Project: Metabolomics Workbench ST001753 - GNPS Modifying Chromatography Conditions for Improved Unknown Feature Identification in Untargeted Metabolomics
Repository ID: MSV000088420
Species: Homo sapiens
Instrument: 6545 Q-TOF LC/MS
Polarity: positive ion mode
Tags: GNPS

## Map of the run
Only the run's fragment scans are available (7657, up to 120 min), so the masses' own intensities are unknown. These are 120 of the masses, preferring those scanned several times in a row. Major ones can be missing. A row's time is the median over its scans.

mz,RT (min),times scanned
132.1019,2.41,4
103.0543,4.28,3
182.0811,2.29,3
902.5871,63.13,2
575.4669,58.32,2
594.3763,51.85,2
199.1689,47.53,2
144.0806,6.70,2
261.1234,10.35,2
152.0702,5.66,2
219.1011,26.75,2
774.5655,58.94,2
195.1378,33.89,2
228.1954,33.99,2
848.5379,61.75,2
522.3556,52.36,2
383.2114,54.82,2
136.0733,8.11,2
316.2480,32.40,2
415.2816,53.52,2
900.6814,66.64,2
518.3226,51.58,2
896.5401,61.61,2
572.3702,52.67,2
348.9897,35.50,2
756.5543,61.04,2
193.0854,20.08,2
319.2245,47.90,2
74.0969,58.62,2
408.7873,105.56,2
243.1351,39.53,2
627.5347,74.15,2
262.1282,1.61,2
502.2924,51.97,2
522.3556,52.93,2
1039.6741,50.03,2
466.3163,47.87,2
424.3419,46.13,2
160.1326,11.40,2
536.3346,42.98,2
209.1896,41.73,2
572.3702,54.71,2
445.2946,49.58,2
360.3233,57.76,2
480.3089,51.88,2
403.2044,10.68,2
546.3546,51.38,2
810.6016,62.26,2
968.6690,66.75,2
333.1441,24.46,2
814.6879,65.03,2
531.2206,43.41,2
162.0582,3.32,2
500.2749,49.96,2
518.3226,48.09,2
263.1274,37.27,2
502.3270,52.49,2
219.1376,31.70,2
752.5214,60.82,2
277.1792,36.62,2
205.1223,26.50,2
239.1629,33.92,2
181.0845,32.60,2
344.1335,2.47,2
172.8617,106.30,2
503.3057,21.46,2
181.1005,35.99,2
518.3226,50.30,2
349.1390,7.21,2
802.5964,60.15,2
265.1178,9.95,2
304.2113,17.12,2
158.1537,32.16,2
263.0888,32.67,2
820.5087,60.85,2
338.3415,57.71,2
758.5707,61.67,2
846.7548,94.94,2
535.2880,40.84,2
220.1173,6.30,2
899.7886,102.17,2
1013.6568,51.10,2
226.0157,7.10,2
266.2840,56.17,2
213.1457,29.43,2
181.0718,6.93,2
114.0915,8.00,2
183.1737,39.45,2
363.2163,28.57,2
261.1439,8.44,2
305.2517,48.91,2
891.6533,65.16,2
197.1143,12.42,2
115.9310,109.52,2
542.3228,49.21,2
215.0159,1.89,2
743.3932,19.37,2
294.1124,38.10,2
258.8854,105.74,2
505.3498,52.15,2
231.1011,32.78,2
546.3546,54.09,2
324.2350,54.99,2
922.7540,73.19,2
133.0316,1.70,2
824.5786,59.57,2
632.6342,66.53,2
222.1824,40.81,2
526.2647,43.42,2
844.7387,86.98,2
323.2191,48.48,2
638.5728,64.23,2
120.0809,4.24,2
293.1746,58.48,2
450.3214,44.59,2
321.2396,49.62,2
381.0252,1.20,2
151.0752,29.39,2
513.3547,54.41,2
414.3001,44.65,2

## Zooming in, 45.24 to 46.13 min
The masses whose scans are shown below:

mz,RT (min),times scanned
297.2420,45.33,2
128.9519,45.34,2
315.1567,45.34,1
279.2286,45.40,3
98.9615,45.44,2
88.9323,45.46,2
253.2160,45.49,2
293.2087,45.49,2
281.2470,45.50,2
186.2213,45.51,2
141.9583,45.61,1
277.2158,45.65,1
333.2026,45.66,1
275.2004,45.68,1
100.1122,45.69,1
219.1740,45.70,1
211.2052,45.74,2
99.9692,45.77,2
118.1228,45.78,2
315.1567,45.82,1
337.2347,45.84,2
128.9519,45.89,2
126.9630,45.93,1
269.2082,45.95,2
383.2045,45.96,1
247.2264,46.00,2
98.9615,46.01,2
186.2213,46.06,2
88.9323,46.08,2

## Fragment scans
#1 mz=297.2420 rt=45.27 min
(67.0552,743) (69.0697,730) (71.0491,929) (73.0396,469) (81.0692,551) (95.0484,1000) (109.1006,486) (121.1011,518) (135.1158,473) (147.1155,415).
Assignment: Ion formula C18H33O3+; adduct and structure open.

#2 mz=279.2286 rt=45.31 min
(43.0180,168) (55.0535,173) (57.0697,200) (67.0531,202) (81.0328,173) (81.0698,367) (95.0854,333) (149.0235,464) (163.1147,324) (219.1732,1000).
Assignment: Low-mass fragments fit 57.0697 C4H9+, 55.0535 C4H7+, 43.0180 C2H3O+.

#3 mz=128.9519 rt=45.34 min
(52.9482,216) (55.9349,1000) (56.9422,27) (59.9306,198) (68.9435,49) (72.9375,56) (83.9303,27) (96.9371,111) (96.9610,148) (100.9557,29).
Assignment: Reads as inorganic or metal-containing ion.

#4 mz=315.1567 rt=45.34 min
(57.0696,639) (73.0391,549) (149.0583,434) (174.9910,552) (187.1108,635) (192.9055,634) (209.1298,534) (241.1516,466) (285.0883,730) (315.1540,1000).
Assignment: Best ion formula, uncertain: C17H24NaO4+.

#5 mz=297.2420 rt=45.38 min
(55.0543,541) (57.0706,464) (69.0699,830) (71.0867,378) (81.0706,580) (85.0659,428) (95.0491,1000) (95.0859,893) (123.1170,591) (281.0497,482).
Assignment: Ion formula C18H33O3+; adduct and structure open.
Annotated peaks:
- 55.0543 C4H7+
- 57.0706 C4H9+
- 69.0699 C5H9+
- 81.0706 C6H9+
- 95.0491 C6H7O+
- 95.0859 C7H11+
- 123.1170 C9H15+ (C9H18O3 lost)

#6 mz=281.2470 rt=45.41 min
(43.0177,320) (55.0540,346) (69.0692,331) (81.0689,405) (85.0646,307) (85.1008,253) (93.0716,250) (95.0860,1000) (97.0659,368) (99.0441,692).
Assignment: Ion formula C18H33O2+; adduct and structure open.
Annotated peaks:
- 43.0177 C2H3O+
- 55.0540 C4H7+
- 69.0692 C5H9+
- 81.0689 C6H9+
- 85.0646 C5H9O+ (C13H24O lost)
- 85.1008 C6H13+ (C12H20O2 lost)
- 95.0860 C7H11+ (C11H22O2 lost)
- 99.0441 C5H7O2+ (C13H26 lost)

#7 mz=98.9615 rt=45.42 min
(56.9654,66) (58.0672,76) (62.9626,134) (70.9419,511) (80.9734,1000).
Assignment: Reads as inorganic or metal-containing ion.

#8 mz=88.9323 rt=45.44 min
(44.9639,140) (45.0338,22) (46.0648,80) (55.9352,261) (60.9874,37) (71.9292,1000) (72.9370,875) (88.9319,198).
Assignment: Reads as inorganic or metal-containing ion.

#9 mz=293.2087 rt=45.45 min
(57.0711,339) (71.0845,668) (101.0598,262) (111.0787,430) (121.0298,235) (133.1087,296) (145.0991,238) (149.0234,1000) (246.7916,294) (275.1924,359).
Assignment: Low-mass fragments fit 101.0598 C5H9O2+, 71.0845 C5H11+.

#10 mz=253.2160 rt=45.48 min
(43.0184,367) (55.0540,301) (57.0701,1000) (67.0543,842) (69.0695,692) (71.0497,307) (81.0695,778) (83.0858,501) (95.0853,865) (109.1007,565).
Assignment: Ion formula C16H29O2+; adduct and structure open.
Annotated peaks:
- 43.0184 C2H3O+
- 55.0540 C4H7+ (C12H22O2 lost)
- 57.0701 C4H9+ (C12H20O2 lost)
- 67.0543 C5H7+ (C11H22O2 lost)
- 69.0695 C5H9+ (C11H20O2 lost)
- 71.0497 C4H7O+ (C12H22O lost)
- 81.0695 C6H9+ (C10H20O2 lost)
- 83.0858 C6H11+ (C10H18O2 lost)
- 95.0853 C7H11+ (C9H18O2 lost)
- 109.1007 C8H13+ (C8H16O2 lost)

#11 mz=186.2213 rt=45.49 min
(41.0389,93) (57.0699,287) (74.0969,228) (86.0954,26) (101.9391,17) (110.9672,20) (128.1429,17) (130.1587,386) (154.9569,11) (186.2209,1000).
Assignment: Ion formula C12H28N+; adduct and structure open. Likely class: Organonitrogen compounds.
Annotated peaks:
- 41.0389 C3H5+
- 57.0699 C4H9+ (C8H19N lost)
- 74.0969 C4H12N+ (C8H16 lost)
- 86.0954 C5H12N+ (C7H16 lost)
- 128.1429 C8H18N+ (C4H10 lost)
- 130.1587 C8H20N+ (C4H8 lost)
- 186.2209 C12H28N+ (precursor)

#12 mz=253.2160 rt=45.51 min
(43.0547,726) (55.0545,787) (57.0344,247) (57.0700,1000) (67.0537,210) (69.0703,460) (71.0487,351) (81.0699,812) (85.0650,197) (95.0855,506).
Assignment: Ion formula C16H29O2+; adduct and structure open.
Annotated peaks:
- 43.0547 C3H7+
- 55.0545 C4H7+ (C12H22O2 lost)
- 57.0700 C4H9+ (C12H20O2 lost)
- 67.0537 C5H7+ (C11H22O2 lost)
- 69.0703 C5H9+ (C11H20O2 lost)
- 71.0487 C4H7O+ (C12H22O lost)
- 81.0699 C6H9+ (C10H20O2 lost)
- 85.0650 C5H9O+ (C11H20O lost)
- 95.0855 C7H11+ (C9H18O2 lost)

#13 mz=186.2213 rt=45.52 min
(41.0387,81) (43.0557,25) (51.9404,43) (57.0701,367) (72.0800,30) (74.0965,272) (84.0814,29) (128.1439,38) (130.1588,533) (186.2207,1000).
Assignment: Ion formula C12H28N+; adduct and structure open. Likely class: Organonitrogen compounds.
Annotated peaks:
- 41.0387 C3H5+
- 57.0701 C4H9+ (C8H19N lost)
- 72.0800 C4H10N+ (C8H18 lost)
- 74.0965 C4H12N+ (C8H16 lost)
- 128.1439 C8H18N+ (C4H10 lost)
- 130.1588 C8H20N+ (C4H8 lost)
- 186.2207 C12H28N+ (precursor)

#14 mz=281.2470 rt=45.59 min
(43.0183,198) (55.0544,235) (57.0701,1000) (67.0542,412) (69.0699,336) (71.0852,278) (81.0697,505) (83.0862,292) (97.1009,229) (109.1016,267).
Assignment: Ion formula C18H33O2+; adduct and structure open.
Annotated peaks:
- 43.0183 C2H3O+
- 55.0544 C4H7+
- 57.0701 C4H9+
- 67.0542 C5H7+
- 69.0699 C5H9+
- 71.0852 C5H11+
- 81.0697 C6H9+
- 83.0862 C6H11+ (C12H22O2 lost)
- 97.1009 C7H13+ (C11H20O2 lost)
- 109.1016 C8H13+ (C10H20O2 lost)

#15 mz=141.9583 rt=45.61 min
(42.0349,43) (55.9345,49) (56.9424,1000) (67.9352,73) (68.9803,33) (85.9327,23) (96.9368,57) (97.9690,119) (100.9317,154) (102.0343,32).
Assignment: Reads as inorganic or metal-containing ion.

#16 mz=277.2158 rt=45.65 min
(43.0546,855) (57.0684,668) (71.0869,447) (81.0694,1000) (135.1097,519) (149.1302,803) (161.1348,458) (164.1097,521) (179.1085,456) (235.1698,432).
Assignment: Ion formula C18H29O2+; adduct and structure open.

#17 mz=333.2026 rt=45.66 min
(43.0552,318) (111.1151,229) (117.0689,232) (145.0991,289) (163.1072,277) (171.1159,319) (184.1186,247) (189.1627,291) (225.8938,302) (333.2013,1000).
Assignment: Best ion formula, uncertain: C18H30NaO4+. The call may need more than this one scan.

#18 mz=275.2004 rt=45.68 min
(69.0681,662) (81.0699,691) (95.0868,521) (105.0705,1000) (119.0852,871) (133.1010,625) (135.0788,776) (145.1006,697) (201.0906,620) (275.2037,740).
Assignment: Low-mass fragments fit 145.1006 C11H13+, 133.1010 C10H13+, 119.0852 C9H11+, 105.0705 C8H9+, 81.0699 C6H9+.

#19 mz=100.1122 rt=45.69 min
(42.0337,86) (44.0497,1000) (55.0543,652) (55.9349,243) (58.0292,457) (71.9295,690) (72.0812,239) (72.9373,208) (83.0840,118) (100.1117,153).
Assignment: Ion C6H14N+, likely [M+H]+ of C6H13N; structure open.
Annotated peaks:
- 42.0337 C2H4N+ (C4H10 lost)
- 44.0497 C2H6N+ (C4H8 lost)
- 55.0543 C4H7+ (C2H7N lost)
- 72.0812 C4H10N+ (C2H4 lost)
- 100.1117 C6H14N+ (precursor)
Chance of each structure for C6H13N [M+H]+:
- 0.23 CC1CCCCN1
- 0.06 4-Methylpiperidine, CC1CCNCC1
- 0.05 Hexamethyleneimine, C1CCCNCC1
- 0.05 Cyclohexylamine, NC1CCCCC1
- 0.61 none of these

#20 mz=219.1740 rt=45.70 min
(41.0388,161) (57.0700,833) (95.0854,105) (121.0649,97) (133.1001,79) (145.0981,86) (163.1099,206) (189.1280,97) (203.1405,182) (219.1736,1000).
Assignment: Ion formula C15H23O+; adduct and structure open.
Annotated peaks:
- 41.0388 C3H5+ (C12H18O lost)
- 57.0700 C4H9+ (C11H14O lost)
- 95.0854 C7H11+ (C8H12O lost)
- 121.0649 C8H9O+ (C7H14 lost)
- 133.1001 C10H13+ (C5H10O lost)
- 189.1280 C13H17O+ (C2H6 lost)
- 219.1736 C15H23O+ (precursor)

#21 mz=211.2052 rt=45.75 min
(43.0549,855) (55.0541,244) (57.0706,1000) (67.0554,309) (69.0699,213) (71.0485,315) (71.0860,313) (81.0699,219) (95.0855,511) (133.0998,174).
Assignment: Ion C14H27O+, likely [M+H]+ of C14H26O; structure open.
Annotated peaks:
- 43.0549 C3H7+ (C11H20O lost)
- 55.0541 C4H7+ (C10H20O lost)
- 57.0706 C4H9+ (C10H18O lost)
- 69.0699 C5H9+ (C9H18O lost)
- 71.0485 C4H7O+ (C10H20 lost)
- 71.0860 C5H11+ (C9H16O lost)
- 81.0699 C6H9+ (C8H18O lost)
- 95.0855 C7H11+ (C7H16O lost)

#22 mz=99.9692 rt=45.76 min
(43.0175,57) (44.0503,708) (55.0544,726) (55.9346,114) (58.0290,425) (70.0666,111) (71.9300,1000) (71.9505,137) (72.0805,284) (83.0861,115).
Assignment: Not annotated.

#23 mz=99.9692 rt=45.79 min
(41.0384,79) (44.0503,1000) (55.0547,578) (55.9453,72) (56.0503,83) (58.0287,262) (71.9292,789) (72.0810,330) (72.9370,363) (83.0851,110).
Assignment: Unknown.

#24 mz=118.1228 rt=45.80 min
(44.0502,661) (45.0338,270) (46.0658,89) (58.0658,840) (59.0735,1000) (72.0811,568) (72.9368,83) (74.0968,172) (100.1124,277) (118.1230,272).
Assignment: [M+H]+ of C6H15NO, probably N,N-Diethylethanolamine, CCN(CC)CCO. Likely class: Organonitrogen compounds.
Annotated peaks:
- 44.0502 C2H6N+ (C4H10O lost)
- 45.0338 C2H5O+ (C4H11N lost)
- 46.0658 C2H8N+ (C4H8O lost)
- 58.0658 C3H8N+ (C3H8O lost)
- 72.0811 C4H10N+ (C2H6O lost)
- 74.0968 C4H12N+ (C2H4O lost)
- 100.1124 C6H14N+ (H2O lost)
- 118.1230 C6H16NO+ (precursor)
Chance of each structure for C6H15NO [M+H]+:
- 0.80 N,N-Diethylethanolamine, CCN(CC)CCO
- 0.20 none of these

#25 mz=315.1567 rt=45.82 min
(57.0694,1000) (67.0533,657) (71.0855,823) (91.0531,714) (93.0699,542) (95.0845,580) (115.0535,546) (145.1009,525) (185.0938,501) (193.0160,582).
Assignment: Ion formula C17H24NaO4+; adduct and structure open.
Annotated peaks:
- 57.0694 C4H9+
- 67.0533 C5H7+
- 71.0855 C5H11+
- 91.0531 C7H7+
- 93.0699 C7H9+
- 95.0845 C7H11+
- 115.0535 C9H7+
- 145.1009 C11H13+ (C6H11NaO4 lost)
- 185.0938 C11H14NaO+ (C6H10O3 lost)

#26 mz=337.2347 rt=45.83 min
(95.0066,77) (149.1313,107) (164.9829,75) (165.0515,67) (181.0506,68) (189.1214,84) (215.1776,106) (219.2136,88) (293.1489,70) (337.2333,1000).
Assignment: Best ion formula, uncertain: C18H34NaO4+.

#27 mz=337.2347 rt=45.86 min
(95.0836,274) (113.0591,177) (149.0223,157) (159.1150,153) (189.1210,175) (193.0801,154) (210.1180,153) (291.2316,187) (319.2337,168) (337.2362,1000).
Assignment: Best ion formula, uncertain: C18H34NaO4+.

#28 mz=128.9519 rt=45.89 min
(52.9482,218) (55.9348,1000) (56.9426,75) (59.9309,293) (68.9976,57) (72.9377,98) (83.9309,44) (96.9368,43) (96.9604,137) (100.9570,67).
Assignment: Reads as inorganic or metal-containing ion.

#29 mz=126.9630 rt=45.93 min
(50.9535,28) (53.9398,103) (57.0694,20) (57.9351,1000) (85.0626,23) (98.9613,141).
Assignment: Reads as inorganic or metal-containing ion.

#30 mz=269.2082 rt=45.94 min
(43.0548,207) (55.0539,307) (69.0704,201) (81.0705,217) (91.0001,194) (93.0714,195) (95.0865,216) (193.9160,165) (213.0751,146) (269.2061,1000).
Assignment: Low-mass fragments fit 69.0704 C5H9+, 55.0539 C4H7+, 43.0548 C3H7+.

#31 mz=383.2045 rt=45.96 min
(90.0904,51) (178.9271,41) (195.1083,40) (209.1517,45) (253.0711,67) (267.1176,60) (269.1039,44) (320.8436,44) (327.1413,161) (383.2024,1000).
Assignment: Tentatively Tributyl citrate, CCCCOC(=O)CC(O)(CC(=O)OCCCC)C(=O)OCCCC (C18H32O7, [M+Na]+).

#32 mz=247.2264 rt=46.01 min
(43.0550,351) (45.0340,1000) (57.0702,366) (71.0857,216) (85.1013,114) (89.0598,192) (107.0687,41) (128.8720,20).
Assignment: [M+H]+ of C14H30O3; probably 2-(2-decoxyethoxy)ethanol, CCCCCCCCCCOCCOCCO or a near isomer. Likely class: Organooxygen compounds.
Annotated peaks:
- 43.0550 C3H7+
- 45.0340 C2H5O+
- 57.0702 C4H9+ (C10H22O3 lost)
- 71.0857 C5H11+ (C9H20O3 lost)
- 85.1013 C6H13+ (C8H18O3 lost)

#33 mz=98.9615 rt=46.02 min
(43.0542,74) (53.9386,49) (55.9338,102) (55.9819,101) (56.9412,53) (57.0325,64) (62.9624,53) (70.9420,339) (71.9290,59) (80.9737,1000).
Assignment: Reads as inorganic or metal-containing ion.

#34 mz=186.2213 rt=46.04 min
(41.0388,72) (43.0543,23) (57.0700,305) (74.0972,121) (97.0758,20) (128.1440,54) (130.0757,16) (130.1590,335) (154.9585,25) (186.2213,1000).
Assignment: Ion formula C12H28N+; adduct and structure open.
Annotated peaks:
- 41.0388 C3H5+
- 43.0543 C3H7+ (C9H21N lost)
- 57.0700 C4H9+ (C8H19N lost)
- 74.0972 C4H12N+ (C8H16 lost)
- 128.1440 C8H18N+ (C4H10 lost)
- 130.1590 C8H20N+ (C4H8 lost)
- 186.2213 C12H28N+ (precursor)

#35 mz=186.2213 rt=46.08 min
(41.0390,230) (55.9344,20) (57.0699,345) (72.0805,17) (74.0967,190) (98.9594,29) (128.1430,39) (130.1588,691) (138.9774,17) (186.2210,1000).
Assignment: Ion formula C12H28N+; adduct and structure open. Likely class: Organonitrogen compounds.
Annotated peaks:
- 41.0390 C3H5+
- 57.0699 C4H9+ (C8H19N lost)
- 74.0967 C4H12N+ (C8H16 lost)
- 128.1430 C8H18N+ (C4H10 lost)
- 130.1588 C8H20N+ (C4H8 lost)
- 186.2210 C12H28N+ (precursor)

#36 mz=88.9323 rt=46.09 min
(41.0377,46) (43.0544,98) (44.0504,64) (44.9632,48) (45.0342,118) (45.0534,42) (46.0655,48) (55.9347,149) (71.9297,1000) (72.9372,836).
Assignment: Reads as inorganic or metal-containing ion.

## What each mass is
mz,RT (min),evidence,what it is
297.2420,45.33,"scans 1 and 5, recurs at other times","probably C18H33O3+ (perhaps background, or a peak's tail)"
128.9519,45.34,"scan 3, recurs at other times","probably an inorganic or metal-containing ion (perhaps background, or a peak's tail)"
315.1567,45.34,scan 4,tentatively C17H24NaO4+
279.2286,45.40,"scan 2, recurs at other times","unlabelled (perhaps background, or a peak's tail)"
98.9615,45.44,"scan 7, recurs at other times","probably an inorganic or metal-containing ion (perhaps background, or a peak's tail)"
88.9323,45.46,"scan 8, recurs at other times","probably an inorganic or metal-containing ion (perhaps background, or a peak's tail)"
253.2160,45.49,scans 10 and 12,C16H29O2+
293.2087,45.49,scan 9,unlabelled
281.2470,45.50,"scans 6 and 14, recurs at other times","C18H33O2+ (perhaps background, or a peak's tail)"
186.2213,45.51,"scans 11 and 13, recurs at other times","C12H28N+ (perhaps background, or a peak's tail)"
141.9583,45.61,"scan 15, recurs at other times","probably an inorganic or metal-containing ion (perhaps background, or a peak's tail)"
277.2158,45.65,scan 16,probably C18H29O2+
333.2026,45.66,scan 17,tentatively C18H30NaO4+
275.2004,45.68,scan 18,unlabelled
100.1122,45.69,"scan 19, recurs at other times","probably C6H13N [M+H]+ (perhaps background, or a peak's tail)"
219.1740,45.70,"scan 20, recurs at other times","C15H23O+ (perhaps background, or a peak's tail)"
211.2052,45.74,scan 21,probably C14H26O [M+H]+
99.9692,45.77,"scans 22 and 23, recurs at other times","unlabelled (perhaps background, or a peak's tail)"
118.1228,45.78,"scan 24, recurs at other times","likely N,N-Diethylethanolamine, C6H15NO [M+H]+, usually a lab contaminant (perhaps background, or a peak's tail)"
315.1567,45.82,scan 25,C17H24NaO4+
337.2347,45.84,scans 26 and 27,tentatively C18H34NaO4+
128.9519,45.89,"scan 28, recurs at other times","probably an inorganic or metal-containing ion (perhaps background, or a peak's tail)"
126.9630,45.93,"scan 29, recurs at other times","probably an inorganic or metal-containing ion (perhaps background, or a peak's tail)"
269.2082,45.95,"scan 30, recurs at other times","unlabelled (perhaps background, or a peak's tail)"
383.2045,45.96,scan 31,"tentatively Tributyl citrate, C18H32O7 [M+Na]+, usually a lab contaminant"
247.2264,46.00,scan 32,"likely 2-(2-decoxyethoxy)ethanol or an isomer, C14H30O3 [M+H]+, usually a lab contaminant"
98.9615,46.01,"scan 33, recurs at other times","probably an inorganic or metal-containing ion (perhaps background, or a peak's tail)"
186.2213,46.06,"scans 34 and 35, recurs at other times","C12H28N+ (perhaps background, or a peak's tail)"
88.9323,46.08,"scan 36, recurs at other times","probably an inorganic or metal-containing ion (perhaps background, or a peak's tail)"